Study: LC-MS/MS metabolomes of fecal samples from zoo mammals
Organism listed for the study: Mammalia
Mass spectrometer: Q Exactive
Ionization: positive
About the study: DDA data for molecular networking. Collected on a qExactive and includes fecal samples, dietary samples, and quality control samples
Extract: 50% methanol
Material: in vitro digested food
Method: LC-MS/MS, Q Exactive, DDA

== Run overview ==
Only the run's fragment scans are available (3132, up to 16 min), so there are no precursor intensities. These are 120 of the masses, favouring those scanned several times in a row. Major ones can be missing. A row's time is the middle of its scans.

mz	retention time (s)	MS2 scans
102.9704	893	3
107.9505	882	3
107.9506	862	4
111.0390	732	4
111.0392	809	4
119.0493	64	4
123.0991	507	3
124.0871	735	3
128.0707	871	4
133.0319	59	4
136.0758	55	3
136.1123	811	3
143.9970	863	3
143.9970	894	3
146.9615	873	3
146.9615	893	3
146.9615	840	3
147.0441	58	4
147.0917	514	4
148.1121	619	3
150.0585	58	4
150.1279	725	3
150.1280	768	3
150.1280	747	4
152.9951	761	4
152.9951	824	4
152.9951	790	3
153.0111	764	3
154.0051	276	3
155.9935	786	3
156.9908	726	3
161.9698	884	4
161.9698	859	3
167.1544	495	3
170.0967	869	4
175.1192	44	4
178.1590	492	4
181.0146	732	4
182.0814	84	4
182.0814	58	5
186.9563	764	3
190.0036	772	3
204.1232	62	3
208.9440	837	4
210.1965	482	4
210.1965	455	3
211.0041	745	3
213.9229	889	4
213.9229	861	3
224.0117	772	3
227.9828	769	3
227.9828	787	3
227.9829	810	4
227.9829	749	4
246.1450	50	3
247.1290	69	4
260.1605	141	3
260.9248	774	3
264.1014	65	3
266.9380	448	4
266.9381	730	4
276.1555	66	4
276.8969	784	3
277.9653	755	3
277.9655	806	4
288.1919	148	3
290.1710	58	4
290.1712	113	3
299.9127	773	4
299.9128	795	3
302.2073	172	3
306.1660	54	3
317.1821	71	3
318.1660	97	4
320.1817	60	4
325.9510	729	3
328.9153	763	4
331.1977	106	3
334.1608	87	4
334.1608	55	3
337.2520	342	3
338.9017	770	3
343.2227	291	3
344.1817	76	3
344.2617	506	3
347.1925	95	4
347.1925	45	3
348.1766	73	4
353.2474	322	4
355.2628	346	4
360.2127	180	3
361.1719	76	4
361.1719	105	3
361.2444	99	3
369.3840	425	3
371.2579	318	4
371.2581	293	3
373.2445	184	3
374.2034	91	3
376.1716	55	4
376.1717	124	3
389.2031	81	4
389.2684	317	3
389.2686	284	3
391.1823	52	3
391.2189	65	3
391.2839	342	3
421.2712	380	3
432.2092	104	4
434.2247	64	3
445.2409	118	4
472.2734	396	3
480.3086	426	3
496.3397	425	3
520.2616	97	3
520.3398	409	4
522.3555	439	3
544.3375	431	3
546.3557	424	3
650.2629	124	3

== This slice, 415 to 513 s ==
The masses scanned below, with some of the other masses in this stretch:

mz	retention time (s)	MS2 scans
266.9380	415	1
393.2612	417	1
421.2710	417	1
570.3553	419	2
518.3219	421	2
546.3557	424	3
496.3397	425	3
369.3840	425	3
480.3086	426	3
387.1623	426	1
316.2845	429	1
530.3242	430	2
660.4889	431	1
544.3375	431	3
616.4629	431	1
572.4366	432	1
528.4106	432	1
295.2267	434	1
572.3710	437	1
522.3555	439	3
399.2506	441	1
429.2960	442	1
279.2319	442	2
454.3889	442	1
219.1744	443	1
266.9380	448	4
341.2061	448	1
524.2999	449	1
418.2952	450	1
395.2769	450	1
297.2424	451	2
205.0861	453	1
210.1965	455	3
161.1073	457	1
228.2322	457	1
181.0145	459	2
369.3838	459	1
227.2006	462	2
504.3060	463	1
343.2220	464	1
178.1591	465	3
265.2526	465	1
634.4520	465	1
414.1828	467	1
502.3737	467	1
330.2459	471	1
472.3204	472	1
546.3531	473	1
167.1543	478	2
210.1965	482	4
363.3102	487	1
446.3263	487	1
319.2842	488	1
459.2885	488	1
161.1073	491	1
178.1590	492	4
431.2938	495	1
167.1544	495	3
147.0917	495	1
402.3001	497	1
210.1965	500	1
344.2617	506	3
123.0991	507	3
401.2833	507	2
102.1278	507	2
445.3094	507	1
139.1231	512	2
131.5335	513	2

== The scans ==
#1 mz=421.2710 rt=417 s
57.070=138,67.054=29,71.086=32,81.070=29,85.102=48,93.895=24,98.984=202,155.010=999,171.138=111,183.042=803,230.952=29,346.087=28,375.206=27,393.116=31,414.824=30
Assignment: Ranked ion formulas (unconfirmed): C21H42O6P+, score 0.69; C26H38NaO3+, score 0.16. If right, neutral C21H41O6P, [M+H]+. Assuming C21H42O6P+: assigned ions: 183.042 C5H12O5P+, 171.138 C10H19O2+, 155.010 C3H8O5P+, 98.984 H4O4P+, 85.102 C6H13+, 57.070 C4H9+.

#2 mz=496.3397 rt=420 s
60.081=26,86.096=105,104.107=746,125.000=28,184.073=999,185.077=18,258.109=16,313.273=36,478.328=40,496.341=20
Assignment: Lipid: LPC 16:0 (C24H50NO7P, [M+H]+).
Peak formulas, by exact mass:
- 86.096 C5H12N+
- 104.107 C5H14NO+
- 184.073 C5H15NO4P+
- 478.328 C24H49NO6P+ (loss of H2O)
- 496.341 C24H51NO7P+ precursor

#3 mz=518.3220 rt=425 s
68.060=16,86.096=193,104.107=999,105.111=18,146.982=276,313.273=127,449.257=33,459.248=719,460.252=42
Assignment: Elutes with scan 2, and together they fit one molecule, C24H50NO7P, as [M+H]+ there and [M+Na]+ here. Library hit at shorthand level: LPC 16:0 | C24H50NO7P | [M+Na]+.
Peak formulas, by exact mass:
- 86.096 C5H12N+
- 104.107 C5H14NO+
- 146.982 C2H5NaO4P+
- 313.273 C19H37O3+
- 459.248 C21H41NaO7P+ (loss of C3H9N)

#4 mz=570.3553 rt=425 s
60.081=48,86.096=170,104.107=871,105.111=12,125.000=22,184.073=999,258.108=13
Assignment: [M+H]+ of LPC 22:5, C30H52NO7P (rule-based lipid annotation).
Peak formulas, by exact mass:
- 60.081 C3H10N+
- 86.096 C5H12N+
- 104.107 C5H14NO+
- 184.073 C5H15NO4P+

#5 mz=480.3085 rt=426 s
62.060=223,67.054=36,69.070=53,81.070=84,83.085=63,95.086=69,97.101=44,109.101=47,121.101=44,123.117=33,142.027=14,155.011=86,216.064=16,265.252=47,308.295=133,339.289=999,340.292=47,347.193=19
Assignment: lysophosphatidylethanolamine; LPE 18:1; C23H46NO7P; [M+H]+. The chain is known only by its carbons and double bonds.
Peak formulas, by exact mass:
- 62.060 C2H8NO+
- 69.070 C5H9+
- 81.070 C6H9+
- 83.085 C6H11+
- 95.086 C7H11+
- 97.101 C7H13+
- 109.101 C8H13+
- 121.101 C9H13+
- 155.011 C3H8O5P+
- 265.252 C18H33O+
- 308.295 C20H38NO+
- 339.289 C21H39O3+

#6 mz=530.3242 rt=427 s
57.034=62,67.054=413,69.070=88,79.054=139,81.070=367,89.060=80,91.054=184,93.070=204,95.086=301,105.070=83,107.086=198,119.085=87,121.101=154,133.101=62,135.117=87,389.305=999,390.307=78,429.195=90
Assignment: [M+H]+ of LPE 22:4, C27H48NO7P (rule-based lipid annotation). Double-bond position and branching are not determined.
Peak formulas, by exact mass:
- 57.034 C3H5O+
- 67.054 C5H7+
- 69.070 C5H9+
- 79.054 C6H7+
- 81.070 C6H9+
- 91.054 C7H7+
- 93.070 C7H9+
- 95.086 C7H11+
- 105.070 C8H9+
- 107.086 C8H11+
- 119.085 C9H11+
- 121.101 C9H13+
- 133.101 C10H13+
- 135.117 C10H15+
- 389.305 C25H41O3+

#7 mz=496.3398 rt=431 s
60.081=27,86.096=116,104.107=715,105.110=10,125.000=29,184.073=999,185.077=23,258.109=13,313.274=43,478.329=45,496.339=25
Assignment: Level 3: LPC 16:0 | C24H50NO7P | [M+H]+.
Peak formulas, by exact mass:
- 86.096 C5H12N+
- 104.107 C5H14NO+
- 184.073 C5H15NO4P+
- 313.274 C19H37O3+
- 478.329 C24H49NO6P+ (loss of H2O)
- 496.339 C24H51NO7P+ precursor

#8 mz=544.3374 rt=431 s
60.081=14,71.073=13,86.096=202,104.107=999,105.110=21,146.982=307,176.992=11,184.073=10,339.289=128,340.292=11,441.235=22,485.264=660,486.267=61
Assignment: [M+Na]+ of LPC 18:1, C26H52NO7P; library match, given at the level the spectrum supports. Belongs to lysophosphatidylcholine.
Peak formulas, by exact mass:
- 86.096 C5H12N+
- 104.107 C5H14NO+
- 146.982 C2H5NaO4P+
- 339.289 C21H39O3+
- 485.264 C23H43NaO7P+ (loss of C3H9N)

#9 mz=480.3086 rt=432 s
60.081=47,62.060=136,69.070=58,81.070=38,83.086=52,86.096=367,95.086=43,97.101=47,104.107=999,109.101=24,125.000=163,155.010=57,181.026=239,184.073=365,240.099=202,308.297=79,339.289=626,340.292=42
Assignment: The ion is C23H47NO7P+. Class: Glycerophospholipids.
Peak formulas, by exact mass:
- 60.081 C3H10N+
- 62.060 C2H8NO+
- 69.070 C5H9+
- 83.086 C6H11+
- 86.096 C5H12N+
- 95.086 C7H11+
- 97.101 C7H13+
- 104.107 C5H14NO+
- 125.000 C2H6O4P+
- 155.010 C3H8O5P+
- 181.026 C5H10O5P+
- 184.073 C5H15NO4P+
- 240.099 C8H19NO5P+
- 339.289 C21H39O3+

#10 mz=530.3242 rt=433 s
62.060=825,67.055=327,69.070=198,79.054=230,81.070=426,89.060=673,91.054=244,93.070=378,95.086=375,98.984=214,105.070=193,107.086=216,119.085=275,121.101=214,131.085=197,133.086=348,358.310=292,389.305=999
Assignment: LPE 22:4, C27H48NO7P, [M+H]+; lysophosphatidylethanolamine by its class-specific fragments.
Peak formulas, by exact mass:
- 62.060 C2H8NO+
- 67.055 C5H7+
- 69.070 C5H9+
- 79.054 C6H7+
- 81.070 C6H9+
- 91.054 C7H7+
- 93.070 C7H9+
- 95.086 C7H11+
- 98.984 H4O4P+
- 105.070 C8H9+
- 107.086 C8H11+
- 119.085 C9H11+
- 121.101 C9H13+
- 131.085 C10H11+
- 358.310 C24H40NO+
- 389.305 C25H41O3+

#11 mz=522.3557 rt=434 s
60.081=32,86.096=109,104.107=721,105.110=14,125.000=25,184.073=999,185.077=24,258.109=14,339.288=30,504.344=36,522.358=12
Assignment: lysophosphatidylcholine; LPC 18:1; C26H52NO7P; [M+H]+.
Peak formulas, by exact mass:
- 86.096 C5H12N+
- 104.107 C5H14NO+
- 184.073 C5H15NO4P+
- 522.358 C26H53NO7P+ precursor

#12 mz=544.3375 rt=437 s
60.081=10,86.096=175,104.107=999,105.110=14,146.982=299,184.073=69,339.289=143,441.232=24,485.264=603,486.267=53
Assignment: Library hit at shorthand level: LPC 18:1 | C26H52NO7P | [M+Na]+. (lysophosphatidylcholine).
Peak formulas, by exact mass:
- 86.096 C5H12N+
- 104.107 C5H14NO+
- 146.982 C2H5NaO4P+
- 339.289 C21H39O3+
- 485.264 C23H43NaO7P+ (loss of C3H9N)

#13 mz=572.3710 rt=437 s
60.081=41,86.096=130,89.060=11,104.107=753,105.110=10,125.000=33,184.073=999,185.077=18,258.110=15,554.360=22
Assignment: lysophosphatidylcholine; LPC 22:4; C30H54NO7P; [M+H]+.
Peak formulas, by exact mass:
- 60.081 C3H10N+
- 86.096 C5H12N+
- 104.107 C5H14NO+
- 184.073 C5H15NO4P+

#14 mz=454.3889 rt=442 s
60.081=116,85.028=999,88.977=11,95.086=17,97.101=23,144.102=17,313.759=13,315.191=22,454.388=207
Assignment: The ion is C27H52NO4+. Class: Fatty Acyls.
Peak formulas, by exact mass:
- 60.081 C3H10N+
- 85.028 C4H5O2+
- 454.388 C27H52NO4+ precursor

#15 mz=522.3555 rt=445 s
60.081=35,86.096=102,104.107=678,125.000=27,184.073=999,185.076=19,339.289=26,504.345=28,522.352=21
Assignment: Lipid: LPC 18:1 (C26H52NO7P, [M+H]+).
Peak formulas, by exact mass:
- 86.096 C5H12N+
- 104.107 C5H14NO+
- 184.073 C5H15NO4P+
- 522.352 C26H53NO7P+ precursor

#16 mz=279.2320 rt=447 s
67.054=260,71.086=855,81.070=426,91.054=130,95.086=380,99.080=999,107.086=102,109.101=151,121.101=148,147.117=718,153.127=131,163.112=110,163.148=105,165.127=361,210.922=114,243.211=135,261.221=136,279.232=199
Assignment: The ion is C18H31O2+. Class: Fatty Acyls.
Peak formulas, by exact mass:
- 67.054 C5H7+
- 71.086 C5H11+
- 81.070 C6H9+
- 91.054 C7H7+
- 95.086 C7H11+
- 99.080 C6H11O+
- 107.086 C8H11+
- 109.101 C8H13+
- 121.101 C9H13+
- 147.117 C11H15+
- 153.127 C10H17O+
- 163.112 C11H15O+
- 163.148 C12H19+
- 165.127 C11H17O+
- 243.211 C18H27+ (loss of 2 H2O)
- 261.221 C18H29O+ (loss of H2O)
- 279.232 C18H31O2+ precursor

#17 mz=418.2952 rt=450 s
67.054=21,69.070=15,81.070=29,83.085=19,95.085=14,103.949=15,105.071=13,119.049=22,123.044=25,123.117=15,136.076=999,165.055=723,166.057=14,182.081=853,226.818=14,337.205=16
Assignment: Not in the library, but it fragments like Tyr-C15:0 (CCCCCCCCCCCCCCC(=O)NC(Cc1ccc(O)cc1)C(=O)O) offset by +12.0000 = +C. Likely C25H39NO4, observed as [M+H]+.
Peak formulas, by exact mass:
- 67.054 C5H7+
- 69.070 C5H9+
- 81.070 C6H9+
- 83.085 C6H11+
- 95.085 C7H11+
- 119.049 C8H7O+
- 123.044 C7H7O2+
- 123.117 C9H15+
- 136.076 C8H10NO+
- 165.055 C9H9O3+
- 182.081 C9H12NO3+

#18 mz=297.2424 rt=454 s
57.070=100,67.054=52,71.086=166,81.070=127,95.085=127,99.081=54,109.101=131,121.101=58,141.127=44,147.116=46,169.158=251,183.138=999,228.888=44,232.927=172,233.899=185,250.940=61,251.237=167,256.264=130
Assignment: Ion formula probably C18H33O3+.
Peak formulas, by exact mass:
- 57.070 C4H9+
- 67.054 C5H7+
- 71.086 C5H11+
- 81.070 C6H9+
- 95.085 C7H11+
- 99.081 C6H11O+
- 109.101 C8H13+
- 121.101 C9H13+
- 141.127 C9H17O+
- 147.116 C11H15+
- 169.158 C11H21O+
- 183.138 C11H19O2+
- 251.237 C17H31O+ (loss of CH2O2)

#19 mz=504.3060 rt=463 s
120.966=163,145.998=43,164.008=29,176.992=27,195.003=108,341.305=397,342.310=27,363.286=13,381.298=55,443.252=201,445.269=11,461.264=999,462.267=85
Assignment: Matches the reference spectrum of LPE 18:0: C23H48NO7P, ion [M+Na]+. The spectrum gives chain length, not branching or attachment site. Class: lysophosphatidylethanolamine.
Peak formulas, by exact mass:
- 145.998 C2H6NNaO3P+
- 164.008 C2H8NNaO4P+
- 176.992 C3H7NaO5P+
- 195.003 C3H9NaO6P+
- 341.305 C21H41O3+
- 363.286 C21H40NaO3+
- 381.298 C21H42NaO4+
- 443.252 C21H41NaO6P+ (loss of C2H7NO)
- 445.269 C21H43NaO6P+ (loss of C2H5NO)
- 461.264 C21H43NaO7P+ (loss of C2H5N)

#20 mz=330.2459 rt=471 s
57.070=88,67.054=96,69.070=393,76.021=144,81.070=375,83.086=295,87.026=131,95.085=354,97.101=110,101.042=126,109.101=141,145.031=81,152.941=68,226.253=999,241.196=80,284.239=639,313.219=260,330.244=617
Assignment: Mass differences fit NH3 to 313.219. Low-mass fragments fit 109.101 C8H13+, 97.101 C7H13+, 95.085 C7H11+, 83.086 C6H11+, 81.070 C6H9+, 69.070 C5H9+, 67.054 C5H7+, 57.070 C4H9+.

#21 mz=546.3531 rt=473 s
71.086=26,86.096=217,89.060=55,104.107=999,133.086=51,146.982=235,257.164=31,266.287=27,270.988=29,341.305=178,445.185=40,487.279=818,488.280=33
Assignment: Lipid LPC 18:0 (C26H54NO7P, [M+Na]+), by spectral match. Compound class: lysophosphatidylcholine.
Peak formulas, by exact mass:
- 86.096 C5H12N+
- 104.107 C5H14NO+
- 146.982 C2H5NaO4P+
- 341.305 C21H41O3+
- 487.279 C23H45NaO7P+ (loss of C3H9N)

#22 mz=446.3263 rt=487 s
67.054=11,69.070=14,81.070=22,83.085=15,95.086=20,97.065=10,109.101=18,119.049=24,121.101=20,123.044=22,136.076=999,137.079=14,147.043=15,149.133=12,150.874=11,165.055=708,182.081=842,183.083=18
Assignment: The ion is C27H44NO4+. Class: Carboxylic acids and derivatives.
Peak formulas, by exact mass:
- 136.076 C8H10NO+
- 165.055 C9H9O3+
- 182.081 C9H12NO3+

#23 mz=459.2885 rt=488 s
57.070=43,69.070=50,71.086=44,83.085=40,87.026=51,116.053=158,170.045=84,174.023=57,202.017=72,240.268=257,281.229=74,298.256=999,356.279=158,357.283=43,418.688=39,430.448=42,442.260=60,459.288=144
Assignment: The ion is C23H43N2O5S+.
Peak formulas, by exact mass:
- 57.070 C4H9+
- 69.070 C5H9+
- 71.086 C5H11+
- 83.085 C6H11+
- 87.026 C4H7S+
- 116.053 C5H10NS+
- 170.045 C7H8NO4+
- 202.017 C7H8NO4S+
- 240.268 C16H34N+
- 281.229 C18H33S+
- 298.256 C18H36NS+
- 356.279 C20H38NO4+
- 459.288 C23H43N2O5S+ precursor

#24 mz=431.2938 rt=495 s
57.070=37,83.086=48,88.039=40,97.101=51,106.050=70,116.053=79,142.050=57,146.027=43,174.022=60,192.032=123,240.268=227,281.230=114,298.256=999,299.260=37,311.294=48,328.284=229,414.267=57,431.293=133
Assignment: Formula C22H42N2O4S ([M+H]+), rings plus double bonds: 3. No structure assigned.
Peak formulas, by exact mass:
- 83.086 C6H11+
- 88.039 C3H6NO2+
- 97.101 C7H13+
- 106.050 C3H8NO3+
- 116.053 C5H10NS+
- 142.050 C6H8NO3+
- 146.027 C5H8NO2S+
- 174.022 C6H8NO3S+
- 192.032 C6H10NO4S+
- 240.268 C16H34N+
- 281.230 C18H33S+
- 298.256 C18H36NS+
- 311.294 C20H39O2+
- 328.284 C19H38NO3+
- 414.267 C22H40NO4S+ (loss of NH3)
- 431.293 C22H43N2O4S+ precursor

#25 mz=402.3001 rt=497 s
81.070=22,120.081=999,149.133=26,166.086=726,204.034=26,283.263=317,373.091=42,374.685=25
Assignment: Probably FA 16:1 amide of phenylalanine, C25H39NO3, as [M+H]+.
Peak formulas, by exact mass:
- 120.081 C8H10N+
- 166.086 C9H12NO2+
- 283.263 C18H35O2+

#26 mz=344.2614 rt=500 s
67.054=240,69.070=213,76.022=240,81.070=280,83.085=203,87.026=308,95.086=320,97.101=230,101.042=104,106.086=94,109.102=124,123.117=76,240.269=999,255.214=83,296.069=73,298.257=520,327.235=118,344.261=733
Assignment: Ion C19H38NO2S+, likely [M+H]+ of C19H37NO2S; structure open. Class: Carboxylic acids and derivatives.
Peak formulas, by exact mass:
- 67.054 C5H7+
- 69.070 C5H9+
- 76.022 C2H6NS+
- 81.070 C6H9+
- 83.085 C6H11+
- 87.026 C4H7S+
- 95.086 C7H11+
- 97.101 C7H13+
- 101.042 C5H9S+
- 106.086 C4H12NO2+
- 109.102 C8H13+
- 123.117 C9H15+
- 240.269 C16H34N+
- 255.214 C16H31S+ (loss of C3H7NO2)
- 298.257 C18H36NS+ (loss of CH2O2)
- 327.235 C19H35O2S+ (loss of NH3)
- 344.261 C19H38NO2S+ precursor
Ranked candidates for C19H37NO2S [M+H]+:
- CCCCCCCCCCCCCCCC1NC(C(=O)O)CS1 (in silico) (0.21)
- none of these (0.79)

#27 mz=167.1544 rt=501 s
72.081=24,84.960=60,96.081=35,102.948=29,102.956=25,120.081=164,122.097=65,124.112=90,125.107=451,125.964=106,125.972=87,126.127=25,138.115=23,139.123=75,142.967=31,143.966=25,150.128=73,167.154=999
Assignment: The ion is C10H19N2+.
Peak formulas, by exact mass:
- 72.081 C4H10N+ (loss of C6H9N)
- 96.081 C6H10N+ (loss of C4H9N)
- 122.097 C8H12N+ (loss of C2H7N)
- 124.112 C8H14N+ (loss of C2H5N)
- 125.107 C7H13N2+ (loss of C3H6)
- 126.127 C8H16N+ (loss of C2H3N)
- 139.123 C8H15N2+ (loss of C2H4)
- 150.128 C10H16N+ (loss of NH3)
- 167.154 C10H19N2+ precursor

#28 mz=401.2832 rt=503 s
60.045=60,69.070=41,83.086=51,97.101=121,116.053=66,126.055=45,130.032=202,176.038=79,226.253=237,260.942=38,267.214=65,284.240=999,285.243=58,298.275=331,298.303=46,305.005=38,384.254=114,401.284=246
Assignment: Ion formula probably C21H41N2O3S+.
Peak formulas, by exact mass:
- 60.045 C2H6NO+
- 69.070 C5H9+
- 83.086 C6H11+
- 97.101 C7H13+
- 116.053 C5H10NS+
- 126.055 C6H8NO2+
- 130.032 C5H8NOS+
- 176.038 C6H10NO3S+
- 226.253 C15H32N+
- 267.214 C17H31S+
- 284.240 C17H34NS+
- 298.275 C18H36NO2+
- 401.284 C21H41N2O3S+ precursor

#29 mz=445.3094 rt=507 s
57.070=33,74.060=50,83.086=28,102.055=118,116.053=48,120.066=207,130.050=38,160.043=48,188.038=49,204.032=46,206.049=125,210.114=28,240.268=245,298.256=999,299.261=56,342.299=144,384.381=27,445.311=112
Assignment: Ion C23H45N2O4S+, likely [M+H]+ of C23H44N2O4S; structure open. Class: Carboxylic acids and derivatives.
Peak formulas, by exact mass:
- 74.060 C3H8NO+
- 102.055 C4H8NO2+
- 116.053 C5H10NS+
- 120.066 C4H10NO3+
- 160.043 C6H10NO2S+
- 188.038 C7H10NO3S+
- 204.032 C7H10NO4S+
- 206.049 C7H12NO4S+
- 240.268 C16H34N+
- 298.256 C18H36NS+
- 342.299 C20H40NO3+
- 445.311 C23H45N2O4S+ precursor
Ranked candidates for C23H44N2O4S [M+H]+:
- CCCCCCCCCCCCCCCC1NC(C(=O)NC(C(=O)O)C(C)O)CS1 (in silico) (0.17)
- none of these (0.83)

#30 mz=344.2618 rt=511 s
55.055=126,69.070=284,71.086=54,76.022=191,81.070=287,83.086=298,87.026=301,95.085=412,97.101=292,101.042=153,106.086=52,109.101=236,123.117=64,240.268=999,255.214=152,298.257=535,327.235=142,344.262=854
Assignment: Ion C19H38NO2S+, likely [M+H]+ of C19H37NO2S; structure open. Class: Carboxylic acids and derivatives.
Peak formulas, by exact mass:
- 55.055 C4H7+
- 69.070 C5H9+
- 71.086 C5H11+
- 76.022 C2H6NS+
- 81.070 C6H9+
- 83.086 C6H11+
- 87.026 C4H7S+
- 95.085 C7H11+
- 97.101 C7H13+
- 101.042 C5H9S+
- 106.086 C4H12NO2+
- 109.101 C8H13+
- 123.117 C9H15+
- 240.268 C16H34N+
- 255.214 C16H31S+ (loss of C3H7NO2)
- 298.257 C18H36NS+ (loss of CH2O2)
- 327.235 C19H35O2S+ (loss of NH3)
- 344.262 C19H38NO2S+ precursor
Ranked candidates for C19H37NO2S [M+H]+:
- CCCCCCCCCCCCCCCC1NC(C(=O)O)CS1 (in silico) (0.21)
- none of these (0.79)

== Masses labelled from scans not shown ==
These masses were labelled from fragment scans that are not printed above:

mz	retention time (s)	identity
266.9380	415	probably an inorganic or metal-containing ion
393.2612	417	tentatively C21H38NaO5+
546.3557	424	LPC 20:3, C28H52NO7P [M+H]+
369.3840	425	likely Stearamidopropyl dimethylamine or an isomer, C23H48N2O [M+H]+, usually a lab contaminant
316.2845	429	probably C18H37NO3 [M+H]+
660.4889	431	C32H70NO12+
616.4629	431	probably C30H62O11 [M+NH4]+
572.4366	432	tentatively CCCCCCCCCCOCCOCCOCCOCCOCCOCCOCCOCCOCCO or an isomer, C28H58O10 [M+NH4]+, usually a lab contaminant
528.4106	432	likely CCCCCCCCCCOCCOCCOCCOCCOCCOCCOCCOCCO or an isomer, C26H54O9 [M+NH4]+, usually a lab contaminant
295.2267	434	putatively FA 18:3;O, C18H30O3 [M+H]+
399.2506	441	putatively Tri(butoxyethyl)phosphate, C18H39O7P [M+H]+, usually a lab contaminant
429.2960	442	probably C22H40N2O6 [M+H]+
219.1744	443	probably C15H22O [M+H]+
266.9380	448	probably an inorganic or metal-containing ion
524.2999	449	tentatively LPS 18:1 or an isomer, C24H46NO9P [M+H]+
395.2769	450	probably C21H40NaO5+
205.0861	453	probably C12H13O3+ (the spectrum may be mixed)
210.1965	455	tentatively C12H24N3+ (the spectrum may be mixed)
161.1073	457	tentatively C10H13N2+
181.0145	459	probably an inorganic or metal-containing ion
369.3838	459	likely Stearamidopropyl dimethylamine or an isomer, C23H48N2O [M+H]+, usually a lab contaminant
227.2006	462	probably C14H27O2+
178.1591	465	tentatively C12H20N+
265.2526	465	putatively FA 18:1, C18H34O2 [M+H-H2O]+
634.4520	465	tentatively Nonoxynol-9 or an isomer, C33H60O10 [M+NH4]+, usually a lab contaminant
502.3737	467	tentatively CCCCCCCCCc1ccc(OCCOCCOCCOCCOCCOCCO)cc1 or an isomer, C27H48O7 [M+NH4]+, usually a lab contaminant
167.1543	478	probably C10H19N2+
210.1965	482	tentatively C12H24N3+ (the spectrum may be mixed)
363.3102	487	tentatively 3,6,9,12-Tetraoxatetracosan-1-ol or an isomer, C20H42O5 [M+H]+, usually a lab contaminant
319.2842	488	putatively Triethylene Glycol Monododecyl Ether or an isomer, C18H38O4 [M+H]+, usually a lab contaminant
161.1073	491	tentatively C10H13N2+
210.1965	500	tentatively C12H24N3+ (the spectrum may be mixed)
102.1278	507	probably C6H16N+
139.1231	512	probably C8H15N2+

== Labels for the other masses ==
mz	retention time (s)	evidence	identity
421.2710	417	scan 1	no label
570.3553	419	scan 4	LPC 22:5, C30H52NO7P [M+H]+
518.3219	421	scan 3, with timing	probably [M+Na]+ of the molecule that gives 496.3397 (LPC 16:0)
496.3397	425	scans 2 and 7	LPC 16:0, C24H50NO7P [M+H]+
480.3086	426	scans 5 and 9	LPE 18:1, C23H46NO7P [M+H]+
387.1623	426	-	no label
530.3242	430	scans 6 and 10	LPE 22:4, C27H48NO7P [M+H]+
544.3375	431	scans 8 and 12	putatively LPC 18:1, C26H52NO7P [M+Na]+
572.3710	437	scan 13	LPC 22:4, C30H54NO7P [M+H]+
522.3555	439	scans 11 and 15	LPC 18:1, C26H52NO7P [M+H]+
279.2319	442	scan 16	C18H31O2+
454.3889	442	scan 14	C27H52NO4+
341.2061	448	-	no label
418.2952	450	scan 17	probably C25H39NO4 [M+H]+
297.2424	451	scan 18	tentatively C18H33O3+
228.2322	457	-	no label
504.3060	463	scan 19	putatively LPE 18:0, C23H48NO7P [M+Na]+
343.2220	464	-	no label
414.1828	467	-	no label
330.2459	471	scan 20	no label
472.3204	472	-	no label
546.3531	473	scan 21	putatively LPC 18:0, C26H54NO7P [M+Na]+
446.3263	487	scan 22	C27H44NO4+
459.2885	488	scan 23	C23H43N2O5S+
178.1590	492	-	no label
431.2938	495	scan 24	probably C22H42N2O4S [M+H]+
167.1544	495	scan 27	C10H19N2+
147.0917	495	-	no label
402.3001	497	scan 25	likely FA 16:1 amide of phenylalanine, C25H39NO3 [M+H]+
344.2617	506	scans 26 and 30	probably C19H37NO2S [M+H]+
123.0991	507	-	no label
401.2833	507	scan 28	tentatively C21H41N2O3S+
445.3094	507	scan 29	probably C23H44N2O4S [M+H]+
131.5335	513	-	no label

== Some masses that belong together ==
- At 425 s, 2 masses probably come from one molecule, LPC 16:0 (C24H50NO7P): 496.3397 [M+H]+ and 518.3219 [M+Na]+.